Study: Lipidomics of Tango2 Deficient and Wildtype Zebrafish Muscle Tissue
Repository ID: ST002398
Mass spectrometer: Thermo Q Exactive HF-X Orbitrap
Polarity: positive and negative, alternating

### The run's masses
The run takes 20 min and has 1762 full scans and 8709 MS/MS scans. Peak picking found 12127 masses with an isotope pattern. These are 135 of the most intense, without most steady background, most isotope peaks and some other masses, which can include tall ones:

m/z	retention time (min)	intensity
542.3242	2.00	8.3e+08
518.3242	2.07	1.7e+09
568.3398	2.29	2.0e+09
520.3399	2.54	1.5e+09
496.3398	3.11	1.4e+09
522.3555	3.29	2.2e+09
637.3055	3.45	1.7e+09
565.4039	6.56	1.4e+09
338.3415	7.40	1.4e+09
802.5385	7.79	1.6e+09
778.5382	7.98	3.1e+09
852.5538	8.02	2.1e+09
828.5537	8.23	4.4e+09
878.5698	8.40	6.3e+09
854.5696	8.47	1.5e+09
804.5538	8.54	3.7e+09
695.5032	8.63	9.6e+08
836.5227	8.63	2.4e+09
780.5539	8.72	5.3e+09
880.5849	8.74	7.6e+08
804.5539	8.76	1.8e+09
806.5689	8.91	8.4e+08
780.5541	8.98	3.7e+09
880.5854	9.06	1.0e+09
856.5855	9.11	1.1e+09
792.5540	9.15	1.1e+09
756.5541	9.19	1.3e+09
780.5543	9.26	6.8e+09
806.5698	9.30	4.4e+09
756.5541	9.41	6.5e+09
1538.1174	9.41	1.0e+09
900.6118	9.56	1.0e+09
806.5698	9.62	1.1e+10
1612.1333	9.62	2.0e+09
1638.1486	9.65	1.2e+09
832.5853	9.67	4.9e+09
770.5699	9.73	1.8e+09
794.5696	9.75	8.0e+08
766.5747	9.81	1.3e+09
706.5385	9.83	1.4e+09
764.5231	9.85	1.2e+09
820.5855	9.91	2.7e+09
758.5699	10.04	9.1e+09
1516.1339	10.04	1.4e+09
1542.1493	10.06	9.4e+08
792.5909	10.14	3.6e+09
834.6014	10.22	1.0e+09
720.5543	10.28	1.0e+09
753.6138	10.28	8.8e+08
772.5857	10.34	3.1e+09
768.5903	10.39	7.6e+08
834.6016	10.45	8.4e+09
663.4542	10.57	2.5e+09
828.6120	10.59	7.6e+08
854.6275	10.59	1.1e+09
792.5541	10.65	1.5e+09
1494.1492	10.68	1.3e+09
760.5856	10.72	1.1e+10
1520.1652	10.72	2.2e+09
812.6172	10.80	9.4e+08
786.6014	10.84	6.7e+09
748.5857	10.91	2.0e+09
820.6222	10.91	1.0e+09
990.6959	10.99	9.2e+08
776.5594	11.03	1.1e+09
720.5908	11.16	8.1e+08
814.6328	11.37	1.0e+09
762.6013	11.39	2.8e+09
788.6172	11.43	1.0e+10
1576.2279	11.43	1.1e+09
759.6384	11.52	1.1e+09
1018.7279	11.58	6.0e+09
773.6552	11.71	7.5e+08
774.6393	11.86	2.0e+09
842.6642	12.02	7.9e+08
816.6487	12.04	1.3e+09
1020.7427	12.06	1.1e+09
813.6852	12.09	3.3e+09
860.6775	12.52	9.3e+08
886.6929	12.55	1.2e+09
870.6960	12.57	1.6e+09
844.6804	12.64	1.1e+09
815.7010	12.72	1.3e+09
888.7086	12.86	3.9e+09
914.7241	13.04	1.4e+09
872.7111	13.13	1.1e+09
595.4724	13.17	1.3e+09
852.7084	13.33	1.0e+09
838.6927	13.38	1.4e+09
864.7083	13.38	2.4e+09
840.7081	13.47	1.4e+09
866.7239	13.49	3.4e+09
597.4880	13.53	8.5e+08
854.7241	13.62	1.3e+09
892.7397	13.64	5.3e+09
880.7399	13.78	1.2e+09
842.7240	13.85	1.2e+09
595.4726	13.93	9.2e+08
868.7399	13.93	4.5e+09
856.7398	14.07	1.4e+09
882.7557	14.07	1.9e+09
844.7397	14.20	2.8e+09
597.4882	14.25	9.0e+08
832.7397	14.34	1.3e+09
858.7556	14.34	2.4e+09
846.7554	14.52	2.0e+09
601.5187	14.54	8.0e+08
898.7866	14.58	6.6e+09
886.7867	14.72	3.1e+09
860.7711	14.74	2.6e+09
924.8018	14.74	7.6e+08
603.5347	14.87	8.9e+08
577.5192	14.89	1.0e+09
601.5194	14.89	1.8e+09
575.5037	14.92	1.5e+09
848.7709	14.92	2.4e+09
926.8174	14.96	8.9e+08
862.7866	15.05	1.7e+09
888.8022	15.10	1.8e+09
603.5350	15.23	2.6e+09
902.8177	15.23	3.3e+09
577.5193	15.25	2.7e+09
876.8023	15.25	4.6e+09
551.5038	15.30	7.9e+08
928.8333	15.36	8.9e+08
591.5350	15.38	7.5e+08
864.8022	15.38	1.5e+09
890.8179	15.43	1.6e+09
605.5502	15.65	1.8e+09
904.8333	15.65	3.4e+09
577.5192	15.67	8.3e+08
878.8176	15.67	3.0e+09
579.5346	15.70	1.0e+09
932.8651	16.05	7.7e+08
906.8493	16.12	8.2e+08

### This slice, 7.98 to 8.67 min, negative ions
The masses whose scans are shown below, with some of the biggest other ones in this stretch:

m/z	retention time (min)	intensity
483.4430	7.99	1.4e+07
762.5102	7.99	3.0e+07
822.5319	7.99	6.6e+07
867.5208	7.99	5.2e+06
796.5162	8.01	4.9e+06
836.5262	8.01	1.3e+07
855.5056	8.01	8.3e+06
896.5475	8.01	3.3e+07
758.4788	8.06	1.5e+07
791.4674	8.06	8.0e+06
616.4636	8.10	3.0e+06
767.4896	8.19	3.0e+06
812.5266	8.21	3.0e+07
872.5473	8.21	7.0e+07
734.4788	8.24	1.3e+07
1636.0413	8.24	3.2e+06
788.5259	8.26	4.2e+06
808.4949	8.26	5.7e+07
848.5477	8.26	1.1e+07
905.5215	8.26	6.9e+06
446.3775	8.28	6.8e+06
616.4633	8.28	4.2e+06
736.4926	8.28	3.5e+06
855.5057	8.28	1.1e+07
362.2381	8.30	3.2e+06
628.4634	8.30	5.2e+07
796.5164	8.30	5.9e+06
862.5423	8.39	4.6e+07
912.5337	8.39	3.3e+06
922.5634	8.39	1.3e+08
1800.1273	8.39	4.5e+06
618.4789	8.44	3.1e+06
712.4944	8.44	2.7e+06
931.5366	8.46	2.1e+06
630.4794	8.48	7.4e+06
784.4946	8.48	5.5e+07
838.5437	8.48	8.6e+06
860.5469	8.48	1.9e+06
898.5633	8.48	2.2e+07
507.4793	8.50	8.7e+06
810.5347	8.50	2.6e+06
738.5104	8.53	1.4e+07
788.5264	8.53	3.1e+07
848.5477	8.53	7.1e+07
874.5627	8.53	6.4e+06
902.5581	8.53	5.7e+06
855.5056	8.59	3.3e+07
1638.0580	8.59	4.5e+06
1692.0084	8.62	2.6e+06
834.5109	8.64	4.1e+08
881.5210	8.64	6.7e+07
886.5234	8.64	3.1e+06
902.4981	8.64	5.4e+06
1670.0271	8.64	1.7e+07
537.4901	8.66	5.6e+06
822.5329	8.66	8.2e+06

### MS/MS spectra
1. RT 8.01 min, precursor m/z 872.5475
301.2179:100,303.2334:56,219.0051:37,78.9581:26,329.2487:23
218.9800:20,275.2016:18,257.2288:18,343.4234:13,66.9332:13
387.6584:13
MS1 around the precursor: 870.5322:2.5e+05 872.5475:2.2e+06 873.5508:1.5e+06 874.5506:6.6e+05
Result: A weak lead: PC 40:9, C48H78NO8P, [M+HCOO]-.
Peak formulas, by exact mass:
329.2487 C22H33O2-
303.2334 C20H31O2-
301.2179 C20H29O2-
275.2016 C18H27O2-
257.2288 C19H29-

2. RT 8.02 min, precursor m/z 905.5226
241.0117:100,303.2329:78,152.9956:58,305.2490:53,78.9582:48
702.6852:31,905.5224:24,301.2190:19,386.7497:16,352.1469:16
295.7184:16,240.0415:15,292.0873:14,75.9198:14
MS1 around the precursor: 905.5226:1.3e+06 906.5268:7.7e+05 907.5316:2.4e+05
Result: PI 20:4_20:4, C49H79O13P, [M-H]-; phosphatidylinositol by its class-specific fragments.
Peak formulas, by exact mass:
905.5224 C49H78O13P- (precursor)
305.2490 C20H33O2-
303.2329 C20H31O2-
301.2190 C20H29O2-
292.0873 C15H17O4P-•
152.9956 C3H6O5P-

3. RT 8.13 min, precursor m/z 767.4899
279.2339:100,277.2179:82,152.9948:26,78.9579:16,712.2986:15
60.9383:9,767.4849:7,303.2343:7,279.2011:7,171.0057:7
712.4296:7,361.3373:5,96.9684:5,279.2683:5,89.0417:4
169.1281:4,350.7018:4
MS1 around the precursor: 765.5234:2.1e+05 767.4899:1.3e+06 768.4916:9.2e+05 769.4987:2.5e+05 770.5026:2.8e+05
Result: Best ion formula, uncertain: C42H72O10P-. A better scan would help confirm this.
Peak formulas, by exact mass:
767.4849 C42H72O10P- (precursor)
303.2343 C20H31O2-
279.2339 C18H31O2-
277.2179 C18H29O2-

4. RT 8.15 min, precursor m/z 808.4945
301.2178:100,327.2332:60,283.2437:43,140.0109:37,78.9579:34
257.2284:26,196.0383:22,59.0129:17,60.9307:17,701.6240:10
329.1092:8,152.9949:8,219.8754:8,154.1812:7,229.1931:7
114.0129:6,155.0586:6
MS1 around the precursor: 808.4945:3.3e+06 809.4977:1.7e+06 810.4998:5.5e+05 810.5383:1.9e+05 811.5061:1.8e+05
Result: [M-H]- of PE 20:5_22:6, C47H72NO8P (rule-based lipid annotation). Chain lengths come from the fragments; sn-positions and double-bond positions are open.
Peak formulas, by exact mass:
301.2178 C20H29O2-
283.2437 C21H31-
257.2284 C19H29-
196.0383 C5H11NO5P-

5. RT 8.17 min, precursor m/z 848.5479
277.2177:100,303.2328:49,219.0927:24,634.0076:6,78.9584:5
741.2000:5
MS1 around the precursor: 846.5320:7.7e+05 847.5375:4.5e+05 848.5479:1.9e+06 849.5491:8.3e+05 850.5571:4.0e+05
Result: Ion C47H79NO10P-, likely [M+HCOO]- of C46H78NO8P; structure open. Likely class: Glycerophospholipids.
Peak formulas, by exact mass:
277.2177 C18H29O2-
78.9584 O3P-

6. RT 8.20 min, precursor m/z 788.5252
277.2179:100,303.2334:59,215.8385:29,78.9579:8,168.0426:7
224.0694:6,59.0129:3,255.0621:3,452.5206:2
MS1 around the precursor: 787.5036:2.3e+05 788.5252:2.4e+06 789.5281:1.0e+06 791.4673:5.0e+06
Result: Best ion formula, uncertain: C45H75NO8P-. This ion alone may not settle the call.
Peak formulas, by exact mass:
303.2334 C20H31O2-
277.2179 C18H29O2-
224.0694 C7H15NO5P-

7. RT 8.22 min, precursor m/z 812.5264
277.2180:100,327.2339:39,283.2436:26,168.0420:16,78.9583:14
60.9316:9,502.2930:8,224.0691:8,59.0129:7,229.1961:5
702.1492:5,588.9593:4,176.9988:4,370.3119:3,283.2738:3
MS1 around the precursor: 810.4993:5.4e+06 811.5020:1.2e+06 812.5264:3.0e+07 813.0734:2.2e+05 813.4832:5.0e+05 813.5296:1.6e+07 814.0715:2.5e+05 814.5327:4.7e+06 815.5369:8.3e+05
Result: Ion C47H75NO8P-, likely [M-H]- of C47H76NO8P; structure open.
Peak formulas, by exact mass:
327.2339 C22H31O2-
283.2436 C21H31-
277.2180 C18H29O2-
Possible structures for C47H76NO8P [M-H]- (probability):
CCC=CCC=CCC=CCC=CCC=CCC=CCCC(=O)OC(COC(=O)CCCCCCCC=CCC=CCC=CCC)COP(=O)(O)OCCN(C)C (14%)
CCC=CCC=CCC=CCC=CCC=CCC=CCCC(=O)OCC(COP(=O)(O)OCCN(C)C)OC(=O)CCCCCCCC=CCC=CCC=CCC (11%)
other (75%)

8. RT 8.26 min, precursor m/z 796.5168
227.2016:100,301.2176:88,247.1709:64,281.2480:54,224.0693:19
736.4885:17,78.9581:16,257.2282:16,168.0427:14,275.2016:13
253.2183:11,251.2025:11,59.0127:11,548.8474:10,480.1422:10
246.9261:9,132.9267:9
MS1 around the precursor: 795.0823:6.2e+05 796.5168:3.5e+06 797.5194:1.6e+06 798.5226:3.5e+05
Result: Best ion formula, uncertain: C43H75NO10P-. A better scan would help confirm this.
Peak formulas, by exact mass:
301.2176 C20H29O2-
275.2016 C18H27O2-
257.2282 C19H29-
253.2183 C16H29O2-
251.2025 C16H27O2-
247.1709 C16H23O2-
227.2016 C14H27O2-
224.0693 C7H15NO5P-
168.0427 C8H8O4-•

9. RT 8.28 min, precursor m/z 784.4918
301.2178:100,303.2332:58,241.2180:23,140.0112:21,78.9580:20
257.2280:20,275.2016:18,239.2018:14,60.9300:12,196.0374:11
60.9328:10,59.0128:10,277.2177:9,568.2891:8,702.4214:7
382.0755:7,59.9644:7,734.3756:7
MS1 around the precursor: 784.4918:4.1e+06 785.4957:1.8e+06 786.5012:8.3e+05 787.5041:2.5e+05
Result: The fragments point to phosphatidylethanolamine: PE 20:4_20:5, C45H72NO8P, [M-H]-. Double-bond positions are not determined.
Peak formulas, by exact mass:
303.2332 C20H31O2-
301.2178 C20H29O2-
277.2177 C18H29O2-
257.2280 C19H29-
241.2180 C15H29O2-
239.2018 C15H27O2-
140.0112 C6H4O4-•

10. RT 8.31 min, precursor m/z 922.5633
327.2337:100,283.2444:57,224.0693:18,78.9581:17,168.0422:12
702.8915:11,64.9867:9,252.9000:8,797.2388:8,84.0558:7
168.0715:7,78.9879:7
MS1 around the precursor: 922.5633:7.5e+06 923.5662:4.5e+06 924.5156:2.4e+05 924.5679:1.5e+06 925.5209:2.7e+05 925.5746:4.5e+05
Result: Probably PC 44:12, C52H80NO8P, as [M+HCOO]-.
Peak formulas, by exact mass:
327.2337 C22H31O2-
283.2444 C21H31-
224.0693 C7H15NO5P-

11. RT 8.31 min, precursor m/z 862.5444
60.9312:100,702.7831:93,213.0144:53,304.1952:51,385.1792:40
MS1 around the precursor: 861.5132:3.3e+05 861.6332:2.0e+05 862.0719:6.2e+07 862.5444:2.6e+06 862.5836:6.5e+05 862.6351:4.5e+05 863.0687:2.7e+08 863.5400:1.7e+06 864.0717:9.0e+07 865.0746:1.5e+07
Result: Best ion formula, uncertain: C51H77NO8P-. This ion alone may not settle the call. Much of the strong signal is not assigned to this ion. The spectrum may be mixed.

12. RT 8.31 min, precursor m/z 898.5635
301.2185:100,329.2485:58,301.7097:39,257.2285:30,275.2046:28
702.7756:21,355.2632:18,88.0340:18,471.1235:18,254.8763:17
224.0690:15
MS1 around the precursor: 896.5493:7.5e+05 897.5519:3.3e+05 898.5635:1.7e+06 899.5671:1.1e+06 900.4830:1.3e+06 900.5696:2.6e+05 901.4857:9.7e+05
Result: Probably PC 42:10, C50H80NO8P, as [M+HCOO]-.
Peak formulas, by exact mass:
471.1235 C24H24O8P-
355.2632 C17H40O5P-
329.2485 C22H33O2-
301.2185 C20H29O2-
257.2285 C19H29-
224.0690 C11H12O5-•

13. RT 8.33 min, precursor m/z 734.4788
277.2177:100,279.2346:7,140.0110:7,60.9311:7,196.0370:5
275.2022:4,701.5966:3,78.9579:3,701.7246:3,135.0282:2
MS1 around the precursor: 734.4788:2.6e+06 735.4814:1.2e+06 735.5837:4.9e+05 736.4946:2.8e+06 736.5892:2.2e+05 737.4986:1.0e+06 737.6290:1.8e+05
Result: Fragments are those of a phosphatidylethanolamine. Mass fits PE 18:3_18:3, C41H70NO8P, as [M-H]-. Chain lengths come from the fragments; sn-positions and double-bond positions are open.
Peak formulas, by exact mass:
279.2346 C18H31O2-
277.2177 C18H29O2-
275.2022 C18H27O2-

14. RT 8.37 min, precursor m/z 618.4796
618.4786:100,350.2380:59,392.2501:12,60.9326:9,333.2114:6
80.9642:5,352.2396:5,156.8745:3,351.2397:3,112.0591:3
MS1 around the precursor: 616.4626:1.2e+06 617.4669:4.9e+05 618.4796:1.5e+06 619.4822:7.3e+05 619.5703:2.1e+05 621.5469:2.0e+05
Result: Ion C34H68NO6S-, likely [M-H]- of C34H69NO6S; structure open.
Peak formulas, by exact mass:
618.4786 C34H68NO6S- (precursor)
392.2501 C19H38NO5S-
350.2380 C17H36NO4S-
333.2114 C17H33O4S-
Possible structures for C34H69NO6S [M-H]- (probability):
Sulfobacin A, CC(C)CCCCCCCCCCCC(O)CC(=O)NC(CS(=O)(=O)O)C(O)CCCCCCCCCCCC(C)C (49%)
other (51%)

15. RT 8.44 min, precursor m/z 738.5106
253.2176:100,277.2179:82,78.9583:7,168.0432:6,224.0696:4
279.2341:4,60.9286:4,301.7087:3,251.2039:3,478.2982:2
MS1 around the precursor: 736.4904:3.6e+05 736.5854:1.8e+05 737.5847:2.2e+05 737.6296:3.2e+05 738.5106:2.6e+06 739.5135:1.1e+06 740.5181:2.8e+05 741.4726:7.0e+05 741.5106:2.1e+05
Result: Ion C41H73NO8P-, likely [M-H]- of C41H74NO8P; structure open.
Peak formulas, by exact mass:
279.2341 C18H31O2-
277.2179 C18H29O2-
253.2176 C16H29O2-
224.0696 C7H15NO5P-
168.0432 C4H11NO4P-
Possible structures for C41H74NO8P [M-H]- (probability):
CCC=CCC=CCC=CCCCCCCCC(=O)OC(COC(=O)CCCCCCCC=CCCCCCC)COP(=O)(O)OCCN(C)C (23%)
CCC=CCC=CCC=CCCCCCCCC(=O)OCC(COP(=O)(O)OCCN(C)C)OC(=O)CCCCCCCC=CCCCCCC (16%)
other (61%)

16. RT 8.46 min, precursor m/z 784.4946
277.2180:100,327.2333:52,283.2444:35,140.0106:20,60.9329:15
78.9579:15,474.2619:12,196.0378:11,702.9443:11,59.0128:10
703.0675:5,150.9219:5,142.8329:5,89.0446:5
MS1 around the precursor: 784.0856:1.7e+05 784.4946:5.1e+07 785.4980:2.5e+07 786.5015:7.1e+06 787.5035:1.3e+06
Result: The fragments point to phosphatidylethanolamine: PE 18:3_22:6, C45H72NO8P, [M-H]-.
Peak formulas, by exact mass:
283.2444 C21H31-
277.2180 C18H29O2-
196.0378 C9H8O5-•

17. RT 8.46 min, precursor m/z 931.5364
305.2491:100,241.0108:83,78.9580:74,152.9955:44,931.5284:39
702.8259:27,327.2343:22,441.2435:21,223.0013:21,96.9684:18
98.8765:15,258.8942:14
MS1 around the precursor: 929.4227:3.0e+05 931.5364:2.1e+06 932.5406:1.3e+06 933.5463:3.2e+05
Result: Ion C51H80O13P-, likely [M-H]- of C51H81O13P; structure open.

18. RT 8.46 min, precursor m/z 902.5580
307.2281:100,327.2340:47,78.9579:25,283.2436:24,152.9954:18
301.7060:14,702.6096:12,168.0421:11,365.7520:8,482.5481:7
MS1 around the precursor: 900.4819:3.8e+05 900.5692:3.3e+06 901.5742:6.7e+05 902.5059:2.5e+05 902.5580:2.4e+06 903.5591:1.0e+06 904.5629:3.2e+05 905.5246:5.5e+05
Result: Ion C50H81NO11P-, likely [M-H]- of C50H82NO11P; structure open. A better scan would help confirm this.
Peak formulas, by exact mass:
327.2340 C22H31O2-
307.2281 C19H31O3-
283.2436 C21H31-

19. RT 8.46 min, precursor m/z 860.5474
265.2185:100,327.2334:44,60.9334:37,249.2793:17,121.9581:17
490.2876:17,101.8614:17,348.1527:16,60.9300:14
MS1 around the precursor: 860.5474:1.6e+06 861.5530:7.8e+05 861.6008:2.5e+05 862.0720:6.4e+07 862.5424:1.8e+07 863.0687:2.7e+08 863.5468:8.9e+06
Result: Best ion formula, uncertain: C48H79NO10P-.
Peak formulas, by exact mass:
490.2876 C28H43O5P-•
327.2334 C22H31O2-
265.2185 C17H29O2-

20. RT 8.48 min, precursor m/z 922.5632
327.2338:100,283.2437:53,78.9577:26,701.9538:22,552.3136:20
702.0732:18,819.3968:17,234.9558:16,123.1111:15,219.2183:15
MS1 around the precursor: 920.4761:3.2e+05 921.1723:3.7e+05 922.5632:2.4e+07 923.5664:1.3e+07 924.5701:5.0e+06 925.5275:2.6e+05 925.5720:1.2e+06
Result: Probably PC 44:12, C52H80NO8P, as [M+HCOO]-. A better scan would help confirm this.
Peak formulas, by exact mass:
327.2338 C22H31O2-
283.2437 C21H31-

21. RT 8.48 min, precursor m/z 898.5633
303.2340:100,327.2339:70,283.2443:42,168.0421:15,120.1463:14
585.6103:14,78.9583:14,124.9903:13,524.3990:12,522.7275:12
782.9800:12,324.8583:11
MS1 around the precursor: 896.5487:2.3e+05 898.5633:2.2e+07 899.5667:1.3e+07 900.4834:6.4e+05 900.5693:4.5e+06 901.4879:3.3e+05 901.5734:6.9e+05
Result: [M+CH3COO]- of C49H78NO8P; a weak lead is CCC=CCC=CCC=CCC=CCC=CCCCCCC(=O)OC(COC(=O)CCCC=CCC=CCC=CCC=CCC=CCC)COP(=O)(O)OCCN(C)C or something close to it. This ion alone may not settle the call.
Peak formulas, by exact mass:
524.3990 C30H54NO6-
327.2339 C22H31O2-
303.2340 C20H31O2-
283.2443 C21H31-

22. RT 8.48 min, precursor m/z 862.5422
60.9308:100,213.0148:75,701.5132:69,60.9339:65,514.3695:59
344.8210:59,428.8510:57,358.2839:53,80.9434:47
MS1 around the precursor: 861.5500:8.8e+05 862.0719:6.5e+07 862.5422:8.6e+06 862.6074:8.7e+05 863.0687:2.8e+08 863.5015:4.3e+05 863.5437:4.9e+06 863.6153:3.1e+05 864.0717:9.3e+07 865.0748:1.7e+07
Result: Best ion formula, uncertain: C51H77NO8P-. This ion alone may not settle the call. Much of the strong signal is not assigned to this ion. The spectrum may be mixed.

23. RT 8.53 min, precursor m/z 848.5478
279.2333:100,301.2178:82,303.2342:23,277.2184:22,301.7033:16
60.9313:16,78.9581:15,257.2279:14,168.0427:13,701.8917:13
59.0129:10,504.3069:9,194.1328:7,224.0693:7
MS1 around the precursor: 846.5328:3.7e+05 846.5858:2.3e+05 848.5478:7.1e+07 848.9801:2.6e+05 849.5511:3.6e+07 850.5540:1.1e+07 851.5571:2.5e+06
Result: Ion C47H79NO10P-, likely [M+HCOO]- of C46H78NO8P; structure open.
Peak formulas, by exact mass:
303.2342 C20H31O2-
301.2178 C20H29O2-
279.2333 C18H31O2-
277.2184 C18H29O2-
257.2279 C19H29-
224.0693 C7H15NO5P-
168.0427 C8H8O4-•

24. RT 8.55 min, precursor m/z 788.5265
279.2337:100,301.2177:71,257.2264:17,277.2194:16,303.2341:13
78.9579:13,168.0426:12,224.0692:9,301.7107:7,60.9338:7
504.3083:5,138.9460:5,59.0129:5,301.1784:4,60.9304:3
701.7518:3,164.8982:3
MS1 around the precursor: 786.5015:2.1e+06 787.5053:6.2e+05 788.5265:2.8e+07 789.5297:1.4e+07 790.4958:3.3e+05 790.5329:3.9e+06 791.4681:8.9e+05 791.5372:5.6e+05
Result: Ion C45H75NO8P-, likely [M-H]- of C45H76NO8P; structure open. Likely class: Glycerophospholipids.
Peak formulas, by exact mass:
303.2341 C20H31O2-
301.2177 C20H29O2-
279.2337 C18H31O2-
277.2194 C18H29O2-
168.0426 C8H8O4-•

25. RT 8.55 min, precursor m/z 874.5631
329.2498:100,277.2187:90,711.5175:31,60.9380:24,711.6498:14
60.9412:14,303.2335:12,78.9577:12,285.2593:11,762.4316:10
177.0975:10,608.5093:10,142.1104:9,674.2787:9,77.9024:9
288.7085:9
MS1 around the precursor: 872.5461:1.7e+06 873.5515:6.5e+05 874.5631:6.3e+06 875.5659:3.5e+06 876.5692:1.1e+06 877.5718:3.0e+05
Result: Ion C49H81NO10P-, likely [M+HCOO]- of C48H80NO8P; structure open.
Peak formulas, by exact mass:
608.5093 C40H66NO3-
329.2498 C22H33O2-
303.2335 C20H31O2-
285.2593 C21H33-
277.2187 C18H29O2-

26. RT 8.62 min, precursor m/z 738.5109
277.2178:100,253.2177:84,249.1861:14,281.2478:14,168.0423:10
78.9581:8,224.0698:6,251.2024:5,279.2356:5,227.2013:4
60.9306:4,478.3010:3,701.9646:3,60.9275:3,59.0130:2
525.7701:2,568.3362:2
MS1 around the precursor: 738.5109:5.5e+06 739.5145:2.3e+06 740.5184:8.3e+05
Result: Ion C41H73NO8P-, likely [M-H]- of C41H74NO8P; structure open. Likely class: Glycerophospholipids.
Peak formulas, by exact mass:
277.2178 C18H29O2-
253.2177 C16H29O2-
251.2024 C16H27O2-
249.1861 C16H25O2-
224.0698 C7H15NO5P-
Possible structures for C41H74NO8P [M-H]- (probability):
CCC=CCC=CCC=CCCCCCCCC(=O)OC(COC(=O)CCCCCCCC=CCCCCCC)COP(=O)(O)OCCN(C)C (23%)
CCC=CCC=CCC=CCCCCCCCC(=O)OCC(COP(=O)(O)OCCN(C)C)OC(=O)CCCCCCCC=CCCCCCC (16%)
other (61%)

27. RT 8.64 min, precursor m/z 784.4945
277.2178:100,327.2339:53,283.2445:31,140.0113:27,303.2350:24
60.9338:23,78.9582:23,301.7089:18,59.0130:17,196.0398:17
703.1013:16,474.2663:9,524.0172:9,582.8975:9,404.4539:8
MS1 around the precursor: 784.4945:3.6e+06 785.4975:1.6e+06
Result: The fragments point to phosphatidylethanolamine: PE 18:3_22:6, C45H72NO8P, [M-H]-.
Peak formulas, by exact mass:
327.2339 C22H31O2-
303.2350 C20H31O2-
283.2445 C21H31-
277.2178 C18H29O2-
196.0398 C5H11NO5P-
140.0113 C6H4O4-•

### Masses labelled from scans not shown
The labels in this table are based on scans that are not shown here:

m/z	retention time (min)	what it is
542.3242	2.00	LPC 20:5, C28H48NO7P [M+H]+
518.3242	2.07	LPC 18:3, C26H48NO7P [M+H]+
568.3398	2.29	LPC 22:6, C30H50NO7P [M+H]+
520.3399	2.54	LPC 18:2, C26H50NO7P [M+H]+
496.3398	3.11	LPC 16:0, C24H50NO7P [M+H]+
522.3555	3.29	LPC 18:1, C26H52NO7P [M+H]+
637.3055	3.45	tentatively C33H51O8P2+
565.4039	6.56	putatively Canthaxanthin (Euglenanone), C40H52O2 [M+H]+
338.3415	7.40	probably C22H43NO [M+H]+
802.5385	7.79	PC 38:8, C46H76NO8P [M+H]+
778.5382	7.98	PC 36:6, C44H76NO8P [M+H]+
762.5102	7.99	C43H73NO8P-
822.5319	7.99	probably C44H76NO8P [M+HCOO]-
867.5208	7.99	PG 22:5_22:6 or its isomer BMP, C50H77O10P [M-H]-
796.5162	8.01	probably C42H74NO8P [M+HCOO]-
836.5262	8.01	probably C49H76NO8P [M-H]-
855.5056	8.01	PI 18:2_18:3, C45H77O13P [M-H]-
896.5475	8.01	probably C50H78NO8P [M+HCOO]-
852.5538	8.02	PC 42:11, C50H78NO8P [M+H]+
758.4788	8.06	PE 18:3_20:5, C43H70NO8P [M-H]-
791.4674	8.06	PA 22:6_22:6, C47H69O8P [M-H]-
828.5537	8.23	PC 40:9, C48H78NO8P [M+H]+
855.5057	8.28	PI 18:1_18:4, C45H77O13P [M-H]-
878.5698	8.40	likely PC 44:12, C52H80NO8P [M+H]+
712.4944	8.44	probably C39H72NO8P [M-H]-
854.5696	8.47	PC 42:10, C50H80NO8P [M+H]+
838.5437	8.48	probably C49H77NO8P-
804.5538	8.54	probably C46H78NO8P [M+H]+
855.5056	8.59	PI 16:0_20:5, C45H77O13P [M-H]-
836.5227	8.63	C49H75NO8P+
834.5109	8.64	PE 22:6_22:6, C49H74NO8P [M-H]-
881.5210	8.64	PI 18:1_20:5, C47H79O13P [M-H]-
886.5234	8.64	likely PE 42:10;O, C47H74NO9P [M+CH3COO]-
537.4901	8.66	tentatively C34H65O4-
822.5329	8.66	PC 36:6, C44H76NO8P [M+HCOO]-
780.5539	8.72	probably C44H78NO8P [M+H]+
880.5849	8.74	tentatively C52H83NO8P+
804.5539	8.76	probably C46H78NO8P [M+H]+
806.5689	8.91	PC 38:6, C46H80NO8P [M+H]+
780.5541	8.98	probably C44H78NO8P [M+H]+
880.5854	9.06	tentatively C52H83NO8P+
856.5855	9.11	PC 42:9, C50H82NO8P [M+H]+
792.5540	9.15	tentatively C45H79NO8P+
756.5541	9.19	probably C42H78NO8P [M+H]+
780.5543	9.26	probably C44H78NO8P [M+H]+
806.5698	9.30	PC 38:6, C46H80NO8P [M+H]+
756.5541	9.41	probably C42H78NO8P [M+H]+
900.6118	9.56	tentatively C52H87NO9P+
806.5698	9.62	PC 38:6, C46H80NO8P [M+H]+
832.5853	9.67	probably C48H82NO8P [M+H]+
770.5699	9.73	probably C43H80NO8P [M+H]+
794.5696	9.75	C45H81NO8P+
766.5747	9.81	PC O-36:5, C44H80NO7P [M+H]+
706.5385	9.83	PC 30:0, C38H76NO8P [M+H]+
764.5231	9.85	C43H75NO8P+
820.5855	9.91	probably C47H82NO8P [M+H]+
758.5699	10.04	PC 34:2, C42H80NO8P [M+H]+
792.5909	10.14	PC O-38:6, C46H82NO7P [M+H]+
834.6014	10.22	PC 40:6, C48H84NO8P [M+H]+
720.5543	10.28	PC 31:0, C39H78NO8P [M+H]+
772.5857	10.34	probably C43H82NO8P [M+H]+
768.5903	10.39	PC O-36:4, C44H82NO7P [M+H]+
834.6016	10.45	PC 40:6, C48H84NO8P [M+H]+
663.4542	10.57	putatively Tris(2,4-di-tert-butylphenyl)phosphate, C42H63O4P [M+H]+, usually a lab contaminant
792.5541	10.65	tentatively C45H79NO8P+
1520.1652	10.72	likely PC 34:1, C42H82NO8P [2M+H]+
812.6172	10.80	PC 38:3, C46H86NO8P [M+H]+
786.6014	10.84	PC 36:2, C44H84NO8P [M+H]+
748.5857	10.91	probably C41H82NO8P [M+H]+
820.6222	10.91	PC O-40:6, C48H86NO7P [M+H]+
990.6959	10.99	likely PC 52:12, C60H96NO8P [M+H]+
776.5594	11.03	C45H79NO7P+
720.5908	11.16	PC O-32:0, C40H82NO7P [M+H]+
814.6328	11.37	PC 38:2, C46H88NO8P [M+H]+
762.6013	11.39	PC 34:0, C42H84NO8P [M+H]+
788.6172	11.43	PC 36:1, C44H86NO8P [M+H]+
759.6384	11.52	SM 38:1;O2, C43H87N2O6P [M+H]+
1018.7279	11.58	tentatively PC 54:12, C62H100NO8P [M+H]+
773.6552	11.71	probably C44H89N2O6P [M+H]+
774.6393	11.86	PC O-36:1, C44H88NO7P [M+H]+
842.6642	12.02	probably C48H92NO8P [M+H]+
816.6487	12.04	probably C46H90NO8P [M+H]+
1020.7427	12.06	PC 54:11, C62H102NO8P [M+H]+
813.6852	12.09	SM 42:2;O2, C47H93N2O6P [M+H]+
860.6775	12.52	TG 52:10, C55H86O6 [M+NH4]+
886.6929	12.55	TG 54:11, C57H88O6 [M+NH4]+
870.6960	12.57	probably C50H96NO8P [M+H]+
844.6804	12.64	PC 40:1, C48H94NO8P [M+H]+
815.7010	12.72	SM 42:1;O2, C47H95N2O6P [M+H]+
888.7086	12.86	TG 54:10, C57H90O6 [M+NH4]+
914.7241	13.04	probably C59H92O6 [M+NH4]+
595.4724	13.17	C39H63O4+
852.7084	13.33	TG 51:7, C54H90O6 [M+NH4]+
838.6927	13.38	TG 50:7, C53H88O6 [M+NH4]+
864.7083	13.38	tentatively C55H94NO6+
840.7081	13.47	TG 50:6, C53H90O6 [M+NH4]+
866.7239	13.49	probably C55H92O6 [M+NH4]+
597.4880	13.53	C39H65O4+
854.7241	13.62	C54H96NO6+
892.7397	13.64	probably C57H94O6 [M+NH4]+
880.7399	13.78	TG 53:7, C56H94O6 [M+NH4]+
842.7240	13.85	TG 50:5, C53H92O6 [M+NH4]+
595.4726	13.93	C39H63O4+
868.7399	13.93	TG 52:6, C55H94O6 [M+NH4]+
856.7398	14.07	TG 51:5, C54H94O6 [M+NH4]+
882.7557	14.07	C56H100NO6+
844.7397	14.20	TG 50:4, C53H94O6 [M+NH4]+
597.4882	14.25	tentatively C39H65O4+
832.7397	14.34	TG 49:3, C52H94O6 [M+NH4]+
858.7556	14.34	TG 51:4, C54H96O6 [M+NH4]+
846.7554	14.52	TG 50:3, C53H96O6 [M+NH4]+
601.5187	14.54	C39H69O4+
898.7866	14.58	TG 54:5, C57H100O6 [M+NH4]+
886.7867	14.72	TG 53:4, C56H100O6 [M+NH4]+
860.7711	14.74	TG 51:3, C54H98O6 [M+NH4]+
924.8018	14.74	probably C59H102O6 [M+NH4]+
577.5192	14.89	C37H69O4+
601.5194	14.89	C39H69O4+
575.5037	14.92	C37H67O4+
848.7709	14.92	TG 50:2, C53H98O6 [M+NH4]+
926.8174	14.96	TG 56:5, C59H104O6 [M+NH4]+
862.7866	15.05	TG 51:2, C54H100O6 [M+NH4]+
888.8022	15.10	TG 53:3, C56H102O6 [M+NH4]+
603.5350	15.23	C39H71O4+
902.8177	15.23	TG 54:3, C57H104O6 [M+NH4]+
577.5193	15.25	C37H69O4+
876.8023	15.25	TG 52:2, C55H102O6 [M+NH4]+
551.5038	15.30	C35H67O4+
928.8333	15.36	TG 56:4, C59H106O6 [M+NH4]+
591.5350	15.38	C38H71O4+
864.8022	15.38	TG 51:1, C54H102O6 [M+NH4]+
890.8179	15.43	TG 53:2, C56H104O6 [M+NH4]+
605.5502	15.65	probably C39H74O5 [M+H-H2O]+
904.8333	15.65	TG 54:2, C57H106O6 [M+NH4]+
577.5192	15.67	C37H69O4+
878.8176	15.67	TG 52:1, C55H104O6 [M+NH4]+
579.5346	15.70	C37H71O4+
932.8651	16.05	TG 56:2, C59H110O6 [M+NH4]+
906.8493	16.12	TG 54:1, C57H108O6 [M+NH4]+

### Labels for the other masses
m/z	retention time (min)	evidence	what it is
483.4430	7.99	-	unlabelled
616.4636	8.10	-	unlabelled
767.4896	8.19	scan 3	tentatively C42H72O10P-
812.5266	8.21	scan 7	probably C47H76NO8P [M-H]-
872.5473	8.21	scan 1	tentatively PC 40:9, C48H78NO8P [M+HCOO]-
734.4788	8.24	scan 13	PE 18:3_18:3, C41H70NO8P [M-H]-
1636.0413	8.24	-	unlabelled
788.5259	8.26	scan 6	tentatively C45H75NO8P-
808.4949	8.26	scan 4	PE 20:5_22:6, C47H72NO8P [M-H]-
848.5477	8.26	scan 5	probably C46H78NO8P [M+HCOO]-
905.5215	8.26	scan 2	PI 20:4_20:4, C49H79O13P [M-H]-
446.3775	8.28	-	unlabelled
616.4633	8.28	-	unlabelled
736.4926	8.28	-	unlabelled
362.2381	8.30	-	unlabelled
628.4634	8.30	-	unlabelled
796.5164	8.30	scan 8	tentatively C43H75NO10P-
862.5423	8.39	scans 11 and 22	tentatively C51H77NO8P- (the spectrum may be mixed)
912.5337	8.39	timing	probably [M+Cl]- of the molecule that gives 922.5634 (likely PC 44:12)
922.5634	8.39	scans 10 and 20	likely PC 44:12, C52H80NO8P [M+HCOO]-
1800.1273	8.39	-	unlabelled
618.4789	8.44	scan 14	probably C34H69NO6S [M-H]-
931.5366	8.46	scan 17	probably C51H81O13P [M-H]-
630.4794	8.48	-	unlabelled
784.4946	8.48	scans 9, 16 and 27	PE 20:4_20:5, C45H72NO8P [M-H]-
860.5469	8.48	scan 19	tentatively C48H79NO10P-
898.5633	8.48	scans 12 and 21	likely PC 42:10, C50H80NO8P [M+HCOO]-
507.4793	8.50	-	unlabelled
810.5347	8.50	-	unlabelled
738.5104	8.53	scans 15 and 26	probably C41H74NO8P [M-H]-
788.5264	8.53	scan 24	probably C45H76NO8P [M-H]-
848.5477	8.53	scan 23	probably C46H78NO8P [M+HCOO]-
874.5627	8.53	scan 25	probably C48H80NO8P [M+HCOO]-
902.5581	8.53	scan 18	probably C50H82NO11P [M-H]-
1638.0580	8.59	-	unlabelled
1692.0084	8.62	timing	probably [2M+Na-2H]- of the molecule that gives 834.5109 (PE 22:6_22:6)
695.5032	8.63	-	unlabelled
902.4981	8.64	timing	probably [M-H+HCOONa]- of the molecule that gives 834.5109 (PE 22:6_22:6)
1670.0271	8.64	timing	probably [2M-H]- of the molecule that gives 834.5109 (PE 22:6_22:6)
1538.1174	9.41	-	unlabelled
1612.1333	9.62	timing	probably [2M+H]+ of the molecule that gives 806.5698 (PC 38:6)
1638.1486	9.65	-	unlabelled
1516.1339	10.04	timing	probably [2M+H]+ of the molecule that gives 758.5699 (PC 34:2)
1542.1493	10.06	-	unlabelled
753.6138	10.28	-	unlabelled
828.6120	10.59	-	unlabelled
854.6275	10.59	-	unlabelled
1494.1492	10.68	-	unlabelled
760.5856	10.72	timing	probably [M+H]+ of the molecule that gives 1520.1652 (likely PC 34:1)
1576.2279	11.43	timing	probably [2M+H]+ of the molecule that gives 788.6172 (PC 36:1)
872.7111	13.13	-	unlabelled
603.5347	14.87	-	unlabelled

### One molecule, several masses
- At 8.39 min, 2 masses probably come from one molecule, likely PC 44:12 (C52H80NO8P): 922.5634 [M+HCOO]- and 912.5337 [M+Cl]-.
- At 8.64 min, 4 masses probably come from one molecule, PE 22:6_22:6 (C49H74NO8P): 834.5109 [M-H]-, 902.4981 [M-H+HCOONa]-, 1670.0271 [2M-H]- and 1692.0084 [2M+Na-2H]-.
- At 9.62 min, 2 masses probably come from one molecule, PC 38:6 (C46H80NO8P): 806.5698 [M+H]+ and 1612.1333 [2M+H]+.
- At 10.04 min, 2 masses probably come from one molecule, PC 34:2 (C42H80NO8P): 758.5699 [M+H]+ and 1516.1339 [2M+H]+.
- At 10.72 min, 2 masses probably come from one molecule, likely PC 34:1 (C42H82NO8P): 1520.1652 [2M+H]+ and 760.5856 [M+H]+.
- At 11.43 min, 2 masses probably come from one molecule, PC 36:1 (C44H86NO8P): 788.6172 [M+H]+ and 1576.2279 [2M+H]+.